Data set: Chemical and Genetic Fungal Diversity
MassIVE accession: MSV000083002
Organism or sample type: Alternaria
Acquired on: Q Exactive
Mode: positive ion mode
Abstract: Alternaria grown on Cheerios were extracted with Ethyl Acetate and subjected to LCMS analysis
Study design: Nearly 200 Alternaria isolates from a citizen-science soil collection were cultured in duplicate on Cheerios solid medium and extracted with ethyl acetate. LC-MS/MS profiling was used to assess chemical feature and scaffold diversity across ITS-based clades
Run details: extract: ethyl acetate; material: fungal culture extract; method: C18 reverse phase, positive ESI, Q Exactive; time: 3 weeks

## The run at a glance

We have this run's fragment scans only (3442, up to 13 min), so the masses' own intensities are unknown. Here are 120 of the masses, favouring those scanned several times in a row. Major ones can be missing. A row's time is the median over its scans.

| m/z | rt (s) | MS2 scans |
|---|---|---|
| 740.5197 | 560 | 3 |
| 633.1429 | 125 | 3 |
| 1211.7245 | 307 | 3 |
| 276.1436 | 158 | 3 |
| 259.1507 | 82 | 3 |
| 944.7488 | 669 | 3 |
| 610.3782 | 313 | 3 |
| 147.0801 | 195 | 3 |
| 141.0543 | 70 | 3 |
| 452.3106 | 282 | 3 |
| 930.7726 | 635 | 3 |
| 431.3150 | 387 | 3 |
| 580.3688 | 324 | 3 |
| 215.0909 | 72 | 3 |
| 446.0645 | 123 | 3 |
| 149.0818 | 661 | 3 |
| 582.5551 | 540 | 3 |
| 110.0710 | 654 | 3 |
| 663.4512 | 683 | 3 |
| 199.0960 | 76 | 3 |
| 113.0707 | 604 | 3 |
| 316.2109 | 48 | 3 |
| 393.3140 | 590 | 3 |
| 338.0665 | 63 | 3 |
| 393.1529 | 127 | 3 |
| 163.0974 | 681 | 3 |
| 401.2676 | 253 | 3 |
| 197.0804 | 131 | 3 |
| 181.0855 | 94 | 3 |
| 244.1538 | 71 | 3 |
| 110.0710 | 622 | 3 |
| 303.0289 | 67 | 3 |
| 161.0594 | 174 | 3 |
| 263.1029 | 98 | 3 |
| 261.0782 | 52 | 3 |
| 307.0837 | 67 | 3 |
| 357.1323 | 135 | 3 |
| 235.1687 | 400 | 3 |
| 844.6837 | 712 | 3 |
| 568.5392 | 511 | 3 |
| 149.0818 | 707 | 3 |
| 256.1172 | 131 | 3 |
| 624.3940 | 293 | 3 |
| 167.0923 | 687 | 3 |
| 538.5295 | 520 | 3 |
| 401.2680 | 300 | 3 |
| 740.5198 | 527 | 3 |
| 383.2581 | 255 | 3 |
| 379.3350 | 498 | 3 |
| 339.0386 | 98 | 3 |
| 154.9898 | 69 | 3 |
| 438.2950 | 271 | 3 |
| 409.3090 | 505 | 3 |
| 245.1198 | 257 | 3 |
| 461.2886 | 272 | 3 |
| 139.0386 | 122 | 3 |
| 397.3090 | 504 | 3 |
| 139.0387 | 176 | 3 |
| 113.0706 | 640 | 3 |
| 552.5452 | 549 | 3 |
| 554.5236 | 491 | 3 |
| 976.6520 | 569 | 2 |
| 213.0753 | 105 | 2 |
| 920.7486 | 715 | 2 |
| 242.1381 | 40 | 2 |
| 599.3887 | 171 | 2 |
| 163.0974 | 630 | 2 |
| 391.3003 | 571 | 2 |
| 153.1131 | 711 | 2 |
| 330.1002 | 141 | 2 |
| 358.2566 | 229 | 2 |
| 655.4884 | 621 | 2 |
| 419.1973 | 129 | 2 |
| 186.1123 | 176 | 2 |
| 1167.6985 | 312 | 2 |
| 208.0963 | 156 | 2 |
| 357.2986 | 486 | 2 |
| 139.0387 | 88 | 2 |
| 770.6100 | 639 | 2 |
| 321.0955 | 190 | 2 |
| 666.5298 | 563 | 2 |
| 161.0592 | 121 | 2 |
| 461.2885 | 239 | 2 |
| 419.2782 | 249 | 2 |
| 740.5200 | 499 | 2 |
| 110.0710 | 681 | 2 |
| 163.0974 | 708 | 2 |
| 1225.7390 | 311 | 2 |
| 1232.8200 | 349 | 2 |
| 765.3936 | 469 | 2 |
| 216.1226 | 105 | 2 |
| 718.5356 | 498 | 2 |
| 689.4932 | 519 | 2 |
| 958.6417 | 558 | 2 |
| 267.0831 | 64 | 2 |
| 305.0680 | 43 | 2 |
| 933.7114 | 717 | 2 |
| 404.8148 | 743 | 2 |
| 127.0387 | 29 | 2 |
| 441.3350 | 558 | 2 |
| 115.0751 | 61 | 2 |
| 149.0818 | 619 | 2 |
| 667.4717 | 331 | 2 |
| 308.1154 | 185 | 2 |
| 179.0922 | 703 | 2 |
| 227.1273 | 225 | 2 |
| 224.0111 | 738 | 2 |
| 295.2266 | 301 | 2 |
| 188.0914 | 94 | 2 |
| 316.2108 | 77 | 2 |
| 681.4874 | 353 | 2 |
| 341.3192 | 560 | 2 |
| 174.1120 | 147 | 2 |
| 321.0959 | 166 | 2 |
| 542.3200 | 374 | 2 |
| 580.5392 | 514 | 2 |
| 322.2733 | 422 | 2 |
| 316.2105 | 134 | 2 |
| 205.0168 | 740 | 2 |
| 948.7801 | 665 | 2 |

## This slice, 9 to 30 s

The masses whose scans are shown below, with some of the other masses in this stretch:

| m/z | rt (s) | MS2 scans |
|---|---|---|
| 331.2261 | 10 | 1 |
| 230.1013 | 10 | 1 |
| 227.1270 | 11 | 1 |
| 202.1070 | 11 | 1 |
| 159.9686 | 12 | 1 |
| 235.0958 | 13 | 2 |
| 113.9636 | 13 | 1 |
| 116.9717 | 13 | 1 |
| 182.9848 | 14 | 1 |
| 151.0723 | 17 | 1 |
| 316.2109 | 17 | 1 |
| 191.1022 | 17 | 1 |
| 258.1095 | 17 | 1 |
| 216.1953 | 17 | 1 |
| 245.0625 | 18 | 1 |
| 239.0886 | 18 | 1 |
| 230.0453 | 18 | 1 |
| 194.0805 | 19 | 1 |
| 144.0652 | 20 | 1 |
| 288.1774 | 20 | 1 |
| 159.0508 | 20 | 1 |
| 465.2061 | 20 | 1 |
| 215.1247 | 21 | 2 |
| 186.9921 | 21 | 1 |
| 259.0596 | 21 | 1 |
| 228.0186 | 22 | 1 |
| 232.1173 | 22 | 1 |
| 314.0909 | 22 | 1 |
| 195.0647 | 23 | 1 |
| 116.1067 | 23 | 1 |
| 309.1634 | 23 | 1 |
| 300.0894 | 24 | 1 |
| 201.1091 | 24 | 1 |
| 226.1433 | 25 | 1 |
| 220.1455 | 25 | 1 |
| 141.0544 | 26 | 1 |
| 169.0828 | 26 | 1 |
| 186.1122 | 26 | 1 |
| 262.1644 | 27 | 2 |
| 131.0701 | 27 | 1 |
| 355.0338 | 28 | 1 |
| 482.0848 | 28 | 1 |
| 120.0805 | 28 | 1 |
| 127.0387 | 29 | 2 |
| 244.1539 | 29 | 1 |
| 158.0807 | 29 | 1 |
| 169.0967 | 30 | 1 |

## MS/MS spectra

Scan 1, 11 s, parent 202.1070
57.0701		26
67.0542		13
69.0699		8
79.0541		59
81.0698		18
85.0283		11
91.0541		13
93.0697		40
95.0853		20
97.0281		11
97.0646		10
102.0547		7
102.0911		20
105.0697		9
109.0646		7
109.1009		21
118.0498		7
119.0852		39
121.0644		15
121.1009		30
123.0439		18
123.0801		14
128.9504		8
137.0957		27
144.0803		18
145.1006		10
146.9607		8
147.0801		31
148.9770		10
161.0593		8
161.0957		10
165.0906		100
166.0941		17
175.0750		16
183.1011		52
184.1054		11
Ion formula probably C9H16NO4+.

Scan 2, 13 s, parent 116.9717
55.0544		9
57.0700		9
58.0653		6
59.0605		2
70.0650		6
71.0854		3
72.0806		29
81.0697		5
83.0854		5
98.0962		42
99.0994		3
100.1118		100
No confident formula. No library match.

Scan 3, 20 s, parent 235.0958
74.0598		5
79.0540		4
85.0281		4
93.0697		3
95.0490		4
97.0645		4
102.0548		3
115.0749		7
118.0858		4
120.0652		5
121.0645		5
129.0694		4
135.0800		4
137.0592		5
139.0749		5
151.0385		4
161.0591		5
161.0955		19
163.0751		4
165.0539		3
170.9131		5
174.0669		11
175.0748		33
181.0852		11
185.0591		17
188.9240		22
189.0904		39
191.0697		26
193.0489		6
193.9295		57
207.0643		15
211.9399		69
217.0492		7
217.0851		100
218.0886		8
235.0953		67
C13H15O4+; most likely C13H14O4 as [M+H]+. No structure assigned. (p = 0.85).
Assigned peaks:
  95.0490 = C6H7O+ (loss of C7H8O3)
  115.0749 = C6H11O2+ (loss of C7H4O2)
  121.0645 = C8H9O+ (loss of C5H6O3)
  135.0800 = C9H11O+ (loss of C4H4O3)
  137.0592 = C8H9O2+ (loss of C5H6O2)
  139.0749 = C8H11O2+ (loss of C5H4O2)
  161.0591 = C10H9O2+ (loss of C3H6O2)
  161.0955 = C11H13O+ (loss of C2H2O3)
  163.0751 = C10H11O2+ (loss of C3H4O2)
  174.0669 = C11H10O2+•
  175.0748 = C11H11O2+ (loss of C2H4O2)
  181.0852 = C10H13O3+ (loss of C3H2O)
  185.0591 = C12H9O2+
  189.0904 = C12H13O2+ (loss of CH2O2)
  191.0697 = C11H11O3+ (loss of C2H4O)
  193.0489 = C10H9O4+ (loss of C3H6)
  207.0643 = C11H11O4+ (loss of C2H4)
  217.0851 = C13H13O3+ (loss of H2O)
  235.0953 = C13H15O4+ (precursor)

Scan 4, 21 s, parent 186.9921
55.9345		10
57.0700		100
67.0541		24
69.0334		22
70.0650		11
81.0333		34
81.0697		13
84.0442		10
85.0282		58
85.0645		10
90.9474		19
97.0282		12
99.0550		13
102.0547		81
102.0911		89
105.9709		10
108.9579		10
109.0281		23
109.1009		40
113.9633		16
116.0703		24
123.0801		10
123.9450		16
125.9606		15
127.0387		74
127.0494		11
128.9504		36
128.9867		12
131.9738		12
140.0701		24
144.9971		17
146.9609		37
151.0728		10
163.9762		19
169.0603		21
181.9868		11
By mass alone: 109.0281 C6H5O2+. No confident formula. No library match.

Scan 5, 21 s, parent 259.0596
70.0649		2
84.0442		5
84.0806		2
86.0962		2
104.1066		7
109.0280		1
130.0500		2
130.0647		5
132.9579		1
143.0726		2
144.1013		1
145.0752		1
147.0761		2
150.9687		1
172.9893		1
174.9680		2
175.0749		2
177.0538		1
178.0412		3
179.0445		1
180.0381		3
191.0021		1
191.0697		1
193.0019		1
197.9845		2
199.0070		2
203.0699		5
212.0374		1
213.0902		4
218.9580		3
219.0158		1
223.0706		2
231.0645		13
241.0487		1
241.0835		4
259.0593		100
Mass differences fit CO to 231.0645. By mass alone: 147.0761 C5H11N2O3+, 130.0500 C5H8NO3+, 109.0280 C6H5O2+, 104.1066 C5H14NO+, 84.0806 C5H10N+, 84.0442 C4H6NO+, 70.0649 C4H8N+. No confident formula. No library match.

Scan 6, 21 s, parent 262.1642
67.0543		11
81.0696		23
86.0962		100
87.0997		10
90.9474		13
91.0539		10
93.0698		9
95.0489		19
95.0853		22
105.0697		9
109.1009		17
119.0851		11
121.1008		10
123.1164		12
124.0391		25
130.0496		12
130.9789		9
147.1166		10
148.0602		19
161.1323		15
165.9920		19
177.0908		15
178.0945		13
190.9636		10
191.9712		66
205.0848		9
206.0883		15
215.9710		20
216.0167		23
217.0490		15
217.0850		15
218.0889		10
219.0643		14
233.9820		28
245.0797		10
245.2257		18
Ion formula probably C12H24NO5+. A better scan would help confirm this.

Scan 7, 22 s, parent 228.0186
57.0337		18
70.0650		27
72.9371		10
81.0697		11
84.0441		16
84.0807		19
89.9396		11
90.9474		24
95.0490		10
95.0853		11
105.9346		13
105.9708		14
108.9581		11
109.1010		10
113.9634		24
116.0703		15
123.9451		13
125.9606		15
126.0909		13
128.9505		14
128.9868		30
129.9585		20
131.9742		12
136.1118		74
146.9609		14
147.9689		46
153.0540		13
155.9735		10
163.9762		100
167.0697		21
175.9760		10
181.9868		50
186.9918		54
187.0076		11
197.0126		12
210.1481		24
Reads as inorganic or metal-containing ion. (p = 0.80)

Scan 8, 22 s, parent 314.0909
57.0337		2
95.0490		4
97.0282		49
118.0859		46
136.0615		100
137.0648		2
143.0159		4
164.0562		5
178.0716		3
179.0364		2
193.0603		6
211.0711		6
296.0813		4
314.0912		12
[M+H]+ of C11H15N5O4S; a weak lead is 5'-Deoxy-5'-(methylsulfinyl)adenosine, C[S+]([O-])CC1OC(n2cnc3c(N)ncnc32)C(O)C1O or something close to it. (p = 0.61).
Chance of each structure for C11H15N5O4S [M+H]+:
  0.24 5'-Deoxy-5'-(methylsulfinyl)adenosine, C[S+]([O-])CC1OC(n2cnc3c(N)ncnc32)C(O)C1O
  0.76 not listed
Assigned peaks:
  97.0282 = C5H5O2+
  118.0859 = C5H12NO2+ (loss of C6H4N4O2S)
  136.0615 = C5H6N5+ (loss of C6H10O4S)
  143.0159 = C6H7O2S+ (loss of C5H9N5O2)
  164.0562 = C6H6N5O+ (loss of C5H10O3S)
  193.0603 = C9H9N2O3+ (loss of C2H7N3OS)
  211.0711 = C9H11N2O4+ (loss of C2H5N3S)
  314.0912 = C11H16N5O4S+ (precursor)

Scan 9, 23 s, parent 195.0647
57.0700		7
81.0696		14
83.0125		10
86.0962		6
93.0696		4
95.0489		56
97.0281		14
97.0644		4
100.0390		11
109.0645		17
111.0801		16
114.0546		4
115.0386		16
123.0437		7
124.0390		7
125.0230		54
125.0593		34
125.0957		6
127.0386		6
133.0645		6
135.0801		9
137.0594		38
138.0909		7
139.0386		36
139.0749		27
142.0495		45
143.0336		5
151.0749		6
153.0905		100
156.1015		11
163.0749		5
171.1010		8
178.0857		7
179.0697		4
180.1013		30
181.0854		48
C10H11O4+; most likely C10H10O4 as [M+H]+. No structure assigned. (p = 0.80).
Assigned peaks:
  81.0696 = C6H9+ (loss of C4H2O4)
  83.0125 = C4H3O2+ (loss of C6H8O2)
  95.0489 = C6H7O+ (loss of C4H4O3)
  97.0281 = C5H5O2+ (loss of C5H6O2)
  109.0645 = C7H9O+ (loss of C3H2O3)
  111.0801 = C7H11O+ (loss of C3O3)
  115.0386 = C5H7O3+ (loss of C5H4O)
  123.0437 = C7H7O2+ (loss of C3H4O2)
  125.0230 = C6H5O3+ (loss of C4H6O)
  125.0593 = C7H9O2+ (loss of C3H2O2)
  127.0386 = C6H7O3+ (loss of C4H4O)
  133.0645 = C9H9O+ (loss of CH2O3)
  137.0594 = C8H9O2+ (loss of C2H2O2)
  139.0386 = C7H7O3+ (loss of C3H4O)
  139.0749 = C8H11O2+ (loss of C2O2)
  143.0336 = C6H7O4+ (loss of C4H4)
  151.0749 = C9H11O2+ (loss of CO2)

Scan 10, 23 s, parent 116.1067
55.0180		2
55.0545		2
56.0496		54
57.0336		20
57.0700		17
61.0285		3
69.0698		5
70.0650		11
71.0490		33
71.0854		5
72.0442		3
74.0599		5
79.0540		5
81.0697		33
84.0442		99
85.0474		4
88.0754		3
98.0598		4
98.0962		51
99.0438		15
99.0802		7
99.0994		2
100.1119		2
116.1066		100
Ion formula C6H14NO+; adduct and structure open. May be an in-source fragment. (p = 1.00).
Assigned peaks:
  56.0496 = C3H6N+ (loss of C3H8O)
  57.0336 = C3H5O+ (loss of C3H9N)
  57.0700 = C4H9+ (loss of C2H5NO)
  69.0698 = C5H9+ (loss of CH5NO)
  70.0650 = C4H8N+ (loss of C2H6O)
  71.0490 = C4H7O+ (loss of C2H7N)
  71.0854 = C5H11+ (loss of CH3NO)
  74.0599 = C3H8NO+ (loss of C3H6)
  81.0697 = C6H9+ (loss of H2O + NH3)
  98.0962 = C6H12N+ (loss of H2O)
  99.0802 = C6H11O+ (loss of NH3)
  116.1066 = C6H14NO+ (precursor)

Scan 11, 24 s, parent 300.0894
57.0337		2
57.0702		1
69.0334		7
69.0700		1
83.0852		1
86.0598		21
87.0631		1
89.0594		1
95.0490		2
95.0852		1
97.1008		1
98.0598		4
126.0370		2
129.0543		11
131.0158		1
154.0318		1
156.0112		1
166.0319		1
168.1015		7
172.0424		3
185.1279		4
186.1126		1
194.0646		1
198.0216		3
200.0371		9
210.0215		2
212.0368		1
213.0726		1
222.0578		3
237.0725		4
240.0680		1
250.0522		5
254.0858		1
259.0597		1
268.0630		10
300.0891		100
Mass differences fit CH4O to 268.0630. Tentative formulas, best first: C13H18NO5S+, score 0.89. Top candidate: [M+H]+ of C13H17NO5S. Under C13H18NO5S+: fragments: 268.0630 C12H14NO4S+, 250.0522 C12H12NO3S+, 240.0680 C11H14NO3S+, 222.0578 C11H12NO2S+, 212.0368 C9H10NO3S+, 210.0215 C9H8NO3S+, 200.0371 C8H10NO3S+, 198.0216 C8H8NO3S+, 186.1126 C9H16NO3+, 172.0424 C7H10NO2S+, 168.1015 C9H14NO2+, 166.0319 C8H8NOS+, 156.0112 C6H6NO2S+, 154.0318 C7H8NOS+, 131.0158 C5H7O2S+, 129.0543 C6H9O3+, 126.0370 C6H8NS+, 98.0598 C5H8NO+, 97.1008 C7H13+, 95.0852 C7H11+, 95.0490 C6H7O+, 89.0594 C4H9O2+, 86.0598 C4H8NO+, 83.0852 C6H11+, 69.0700 C5H9+, 69.0334 C4H5O+, 57.0702 C4H9+, 57.0337 C3H5O+. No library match.

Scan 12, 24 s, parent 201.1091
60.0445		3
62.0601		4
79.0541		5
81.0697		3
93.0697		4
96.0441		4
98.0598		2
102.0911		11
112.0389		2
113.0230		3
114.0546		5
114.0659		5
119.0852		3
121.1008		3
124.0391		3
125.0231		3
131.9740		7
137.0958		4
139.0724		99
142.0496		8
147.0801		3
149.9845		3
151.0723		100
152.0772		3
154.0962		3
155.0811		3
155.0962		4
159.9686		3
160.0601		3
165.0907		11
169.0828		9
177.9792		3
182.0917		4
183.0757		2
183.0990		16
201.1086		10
C6H13N6O2+; most likely C6H12N6O2 as [M+H]+. No structure assigned. A better scan would help confirm this. (p = 0.76).
Chance of each structure for C6H12N6O2 [M+H]+:
  0.17 COCNc1nc(N)nc(NCO)n1
  0.83 not listed
Assigned peaks:
  114.0659 = C4H8N3O+ (loss of C2H5N3O)
  183.0990 = C6H11N6O+ (loss of H2O)
  201.1086 = C6H13N6O2+ (precursor)

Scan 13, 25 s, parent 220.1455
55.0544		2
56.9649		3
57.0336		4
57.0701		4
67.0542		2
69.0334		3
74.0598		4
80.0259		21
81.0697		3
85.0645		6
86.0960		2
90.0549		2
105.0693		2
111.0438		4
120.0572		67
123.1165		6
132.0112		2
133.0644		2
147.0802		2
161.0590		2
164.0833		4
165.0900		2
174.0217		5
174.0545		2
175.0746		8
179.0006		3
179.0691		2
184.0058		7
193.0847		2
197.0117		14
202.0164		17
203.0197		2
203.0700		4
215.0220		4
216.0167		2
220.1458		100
C11H23ClNO+; most likely C11H22ClNO as [M+H]+. No structure assigned. (p = 0.74).
Chance of each structure for C11H22ClNO [M+H]+:
  0.13 CC1(C)CC(O)CC(C)(C)N1CCCl (in silico)
  0.87 not listed
Assigned peaks:
  57.0336 = C3H5O+ (loss of C8H18ClN)
  57.0701 = C4H9+ (loss of C7H14ClNO)
  74.0598 = C3H8NO+ (loss of C8H15Cl)
  80.0259 = C2H7ClN+ (loss of C9H16O)
  85.0645 = C5H9O+ (loss of C6H14ClN)
  120.0572 = C5H11ClN+ (loss of C6H12O)
  123.1165 = C9H15+
  164.0833 = C7H15ClNO+ (loss of C4H8)
  220.1458 = C11H23ClNO+ (precursor)

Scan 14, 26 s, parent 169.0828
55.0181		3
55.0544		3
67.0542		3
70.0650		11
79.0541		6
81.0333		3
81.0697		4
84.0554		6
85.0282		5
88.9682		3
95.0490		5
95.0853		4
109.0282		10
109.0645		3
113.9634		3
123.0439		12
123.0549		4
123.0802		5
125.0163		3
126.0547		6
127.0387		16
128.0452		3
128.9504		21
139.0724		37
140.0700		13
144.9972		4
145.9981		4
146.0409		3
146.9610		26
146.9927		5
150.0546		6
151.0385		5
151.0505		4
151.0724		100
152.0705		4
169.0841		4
Ion formula probably C5H9N6O+. This ion alone may not settle the call. (p = 0.85).
Assigned peaks:
  84.0554 = C3H6N3+ (loss of C2H3N3O)
  169.0841 = C5H9N6O+ (precursor)

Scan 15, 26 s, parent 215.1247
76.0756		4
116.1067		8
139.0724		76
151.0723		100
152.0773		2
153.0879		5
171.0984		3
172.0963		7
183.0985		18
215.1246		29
[M+H]+ of C7H14N6O2; best candidate, uncertain: 2-N,4-N-bis(methoxymethyl)-1,3,5-triazine-2,4,6-triamine, COCNc1nc(N)nc(NCOC)n1. (p = 0.67).
Chance of each structure for C7H14N6O2 [M+H]+:
  0.67 2-N,4-N-bis(methoxymethyl)-1,3,5-triazine-2,4,6-triamine, COCNc1nc(N)nc(NCOC)n1
  0.10 2-N,2-N-bis(methoxymethyl)-1,3,5-triazine-2,4,6-triamine, COCN(COC)c1nc(N)nc(N)n1
  0.23 not listed
Assigned peaks:
  76.0756 = C3H10NO+ (loss of C4H5N5O)
  183.0985 = C6H11N6O+ (loss of CH4O)
  215.1246 = C7H15N6O2+ (precursor)

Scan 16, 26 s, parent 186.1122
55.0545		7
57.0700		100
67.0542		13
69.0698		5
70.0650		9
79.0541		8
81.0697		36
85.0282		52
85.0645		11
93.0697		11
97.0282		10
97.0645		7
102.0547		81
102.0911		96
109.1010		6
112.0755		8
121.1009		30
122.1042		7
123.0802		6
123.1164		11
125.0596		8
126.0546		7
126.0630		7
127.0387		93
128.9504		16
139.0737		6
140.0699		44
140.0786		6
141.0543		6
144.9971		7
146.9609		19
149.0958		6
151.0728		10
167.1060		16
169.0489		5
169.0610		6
C9H16NO3+; most likely C9H15NO3 as [M+H]+. No structure assigned. (p = 0.81).
Chance of each structure for C9H15NO3 [M+H]+:
  0.07 CC(=O)CC(=O)NC(=O)CC(C)C (in silico)
  0.06 2-methyl-N-(3-oxobutanoyl)butanamide, CCC(C)C(=O)NC(=O)CC(C)=O
  0.04 N-(3-oxobutanoyl)pentanamide, CCCCC(=O)NC(=O)CC(C)=O
  0.83 not listed
Assigned peaks:
  55.0545 = C4H7+ (loss of C5H9NO3)
  57.0700 = C4H9+ (loss of C5H7NO3)
  67.0542 = C5H7+ (loss of C4H9NO3)
  69.0698 = C5H9+ (loss of C4H7NO3)
  70.0650 = C4H8N+ (loss of C5H8O3)
  79.0541 = C6H7+ (loss of C3H9NO3)
  81.0697 = C6H9+ (loss of C3H7NO3)
  85.0282 = C4H5O2+ (loss of C5H11NO)
  85.0645 = C5H9O+ (loss of C4H7NO2)
  93.0697 = C7H9+ (loss of C2H7NO3)
  97.0282 = C5H5O2+ (loss of C4H11NO)
  97.0645 = C6H9O+ (loss of C3H7NO2)
  102.0547 = C4H8NO2+ (loss of C5H8O)
  102.0911 = C5H12NO+ (loss of C4H4O2)
  109.1010 = C8H13+ (loss of CH3NO3)
  112.0755 = C6H10NO+ (loss of C3H6O2)
  123.0802 = C8H11O+ (loss of CH5NO2)
  125.0596 = C7H9O2+ (loss of C2H7NO)
  126.0546 = C6H8NO2+ (loss of C3H8O)
  127.0387 = C6H7O3+ (loss of C3H9N)
  140.0699 = C7H10NO2+ (loss of C2H6O)
  141.0543 = C7H9O3+ (loss of C2H7N)

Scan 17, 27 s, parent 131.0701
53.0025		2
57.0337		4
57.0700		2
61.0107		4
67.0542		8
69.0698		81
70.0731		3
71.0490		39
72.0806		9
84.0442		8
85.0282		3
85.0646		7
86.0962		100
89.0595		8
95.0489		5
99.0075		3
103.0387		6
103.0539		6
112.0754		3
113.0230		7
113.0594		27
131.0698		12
Mass differences fit H2O to 113.0594, C2H4O2 to 71.0490. By mass alone: 113.0594 C6H9O2+, 103.0387 C4H7O3+, 89.0595 C4H9O2+, 85.0646 C5H9O+, 84.0442 C4H6NO+, 71.0490 C4H7O+, 69.0698 C5H9+, 67.0542 C5H7+. No confident formula. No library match.

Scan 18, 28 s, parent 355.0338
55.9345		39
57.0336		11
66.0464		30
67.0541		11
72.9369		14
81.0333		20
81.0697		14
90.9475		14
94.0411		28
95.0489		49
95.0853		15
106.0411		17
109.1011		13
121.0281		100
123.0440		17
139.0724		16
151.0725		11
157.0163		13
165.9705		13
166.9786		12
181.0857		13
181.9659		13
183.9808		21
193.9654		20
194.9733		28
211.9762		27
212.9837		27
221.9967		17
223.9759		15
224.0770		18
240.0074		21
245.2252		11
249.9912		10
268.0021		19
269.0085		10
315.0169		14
By mass alone: 123.0440 C7H7O2+, 109.1011 C8H13+, 95.0853 C7H11+, 95.0489 C6H7O+, 81.0697 C6H9+, 81.0333 C5H5O+, 67.0541 C5H7+, 57.0336 C3H5O+. No confident formula. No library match.

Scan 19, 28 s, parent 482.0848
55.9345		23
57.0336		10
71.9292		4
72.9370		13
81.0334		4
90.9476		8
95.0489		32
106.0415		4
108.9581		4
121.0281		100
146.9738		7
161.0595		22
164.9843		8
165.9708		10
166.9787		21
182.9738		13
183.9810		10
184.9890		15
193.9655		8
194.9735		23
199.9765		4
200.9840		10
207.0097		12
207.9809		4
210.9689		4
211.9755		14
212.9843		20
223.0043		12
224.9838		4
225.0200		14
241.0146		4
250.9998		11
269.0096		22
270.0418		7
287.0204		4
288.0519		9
Reads as metal adduct ion. (p = 0.55)

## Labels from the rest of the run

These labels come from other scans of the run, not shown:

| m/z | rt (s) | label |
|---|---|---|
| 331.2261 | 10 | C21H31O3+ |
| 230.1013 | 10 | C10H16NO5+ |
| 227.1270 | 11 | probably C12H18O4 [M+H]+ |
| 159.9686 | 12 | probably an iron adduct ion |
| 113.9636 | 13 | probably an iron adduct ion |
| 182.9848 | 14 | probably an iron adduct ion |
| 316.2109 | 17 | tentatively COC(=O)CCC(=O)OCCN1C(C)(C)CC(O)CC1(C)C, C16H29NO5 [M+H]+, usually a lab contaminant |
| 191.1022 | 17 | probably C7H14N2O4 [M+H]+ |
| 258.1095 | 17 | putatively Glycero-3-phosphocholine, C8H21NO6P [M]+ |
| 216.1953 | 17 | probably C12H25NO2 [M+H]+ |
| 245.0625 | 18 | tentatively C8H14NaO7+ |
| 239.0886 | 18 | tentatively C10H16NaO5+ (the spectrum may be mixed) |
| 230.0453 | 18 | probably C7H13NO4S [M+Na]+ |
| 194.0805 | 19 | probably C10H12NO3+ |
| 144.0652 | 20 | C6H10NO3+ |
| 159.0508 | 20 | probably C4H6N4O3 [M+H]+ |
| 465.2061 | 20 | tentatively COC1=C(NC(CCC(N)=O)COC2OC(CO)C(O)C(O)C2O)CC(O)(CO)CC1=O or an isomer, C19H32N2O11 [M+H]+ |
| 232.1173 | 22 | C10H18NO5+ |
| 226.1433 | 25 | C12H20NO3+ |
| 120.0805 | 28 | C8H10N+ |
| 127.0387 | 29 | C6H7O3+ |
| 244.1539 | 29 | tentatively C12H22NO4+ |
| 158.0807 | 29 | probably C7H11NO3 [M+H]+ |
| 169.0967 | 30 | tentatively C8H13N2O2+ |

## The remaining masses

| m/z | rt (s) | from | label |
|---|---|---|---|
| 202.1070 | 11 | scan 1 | tentatively C9H16NO4+ |
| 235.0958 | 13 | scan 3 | probably C13H14O4 [M+H]+ |
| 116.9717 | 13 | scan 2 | unknown |
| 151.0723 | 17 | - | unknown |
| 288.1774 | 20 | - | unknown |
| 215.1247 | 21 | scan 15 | tentatively 2-N,4-N-bis(methoxymethyl)-1,3,5-triazine-2,4,6-triamine, C7H14N6O2 [M+H]+, usually a lab contaminant |
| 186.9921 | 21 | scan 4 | unknown |
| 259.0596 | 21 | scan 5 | unknown |
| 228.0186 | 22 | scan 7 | probably an inorganic or metal-containing ion |
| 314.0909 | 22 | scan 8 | tentatively 5'-Deoxy-5'-(methylsulfinyl)adenosine or an isomer, C11H15N5O4S [M+H]+ |
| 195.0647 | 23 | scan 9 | probably C10H10O4 [M+H]+ |
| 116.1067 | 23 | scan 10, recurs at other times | C6H14NO+ (perhaps background, or a peak's tail) |
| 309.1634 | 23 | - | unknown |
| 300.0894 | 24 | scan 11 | unknown |
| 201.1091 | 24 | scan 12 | probably C6H12N6O2 [M+H]+ |
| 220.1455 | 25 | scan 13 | probably C11H22ClNO [M+H]+ |
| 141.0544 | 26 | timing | probably [M+H-NH3]+ of the molecule that gives 158.0807 (C7H11NO3) |
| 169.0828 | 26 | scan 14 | tentatively C5H9N6O+ |
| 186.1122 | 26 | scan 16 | probably C9H15NO3 [M+H]+ |
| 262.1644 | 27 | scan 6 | tentatively C12H24NO5+ |
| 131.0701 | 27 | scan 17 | unknown |
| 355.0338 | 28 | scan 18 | unknown |
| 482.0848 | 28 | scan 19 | probably a metal adduct ion |

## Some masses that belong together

- At 29 s, 2 masses probably come from one molecule, C7H11NO3: 158.0807 [M+H]+ and 141.0544 [M+H-NH3]+.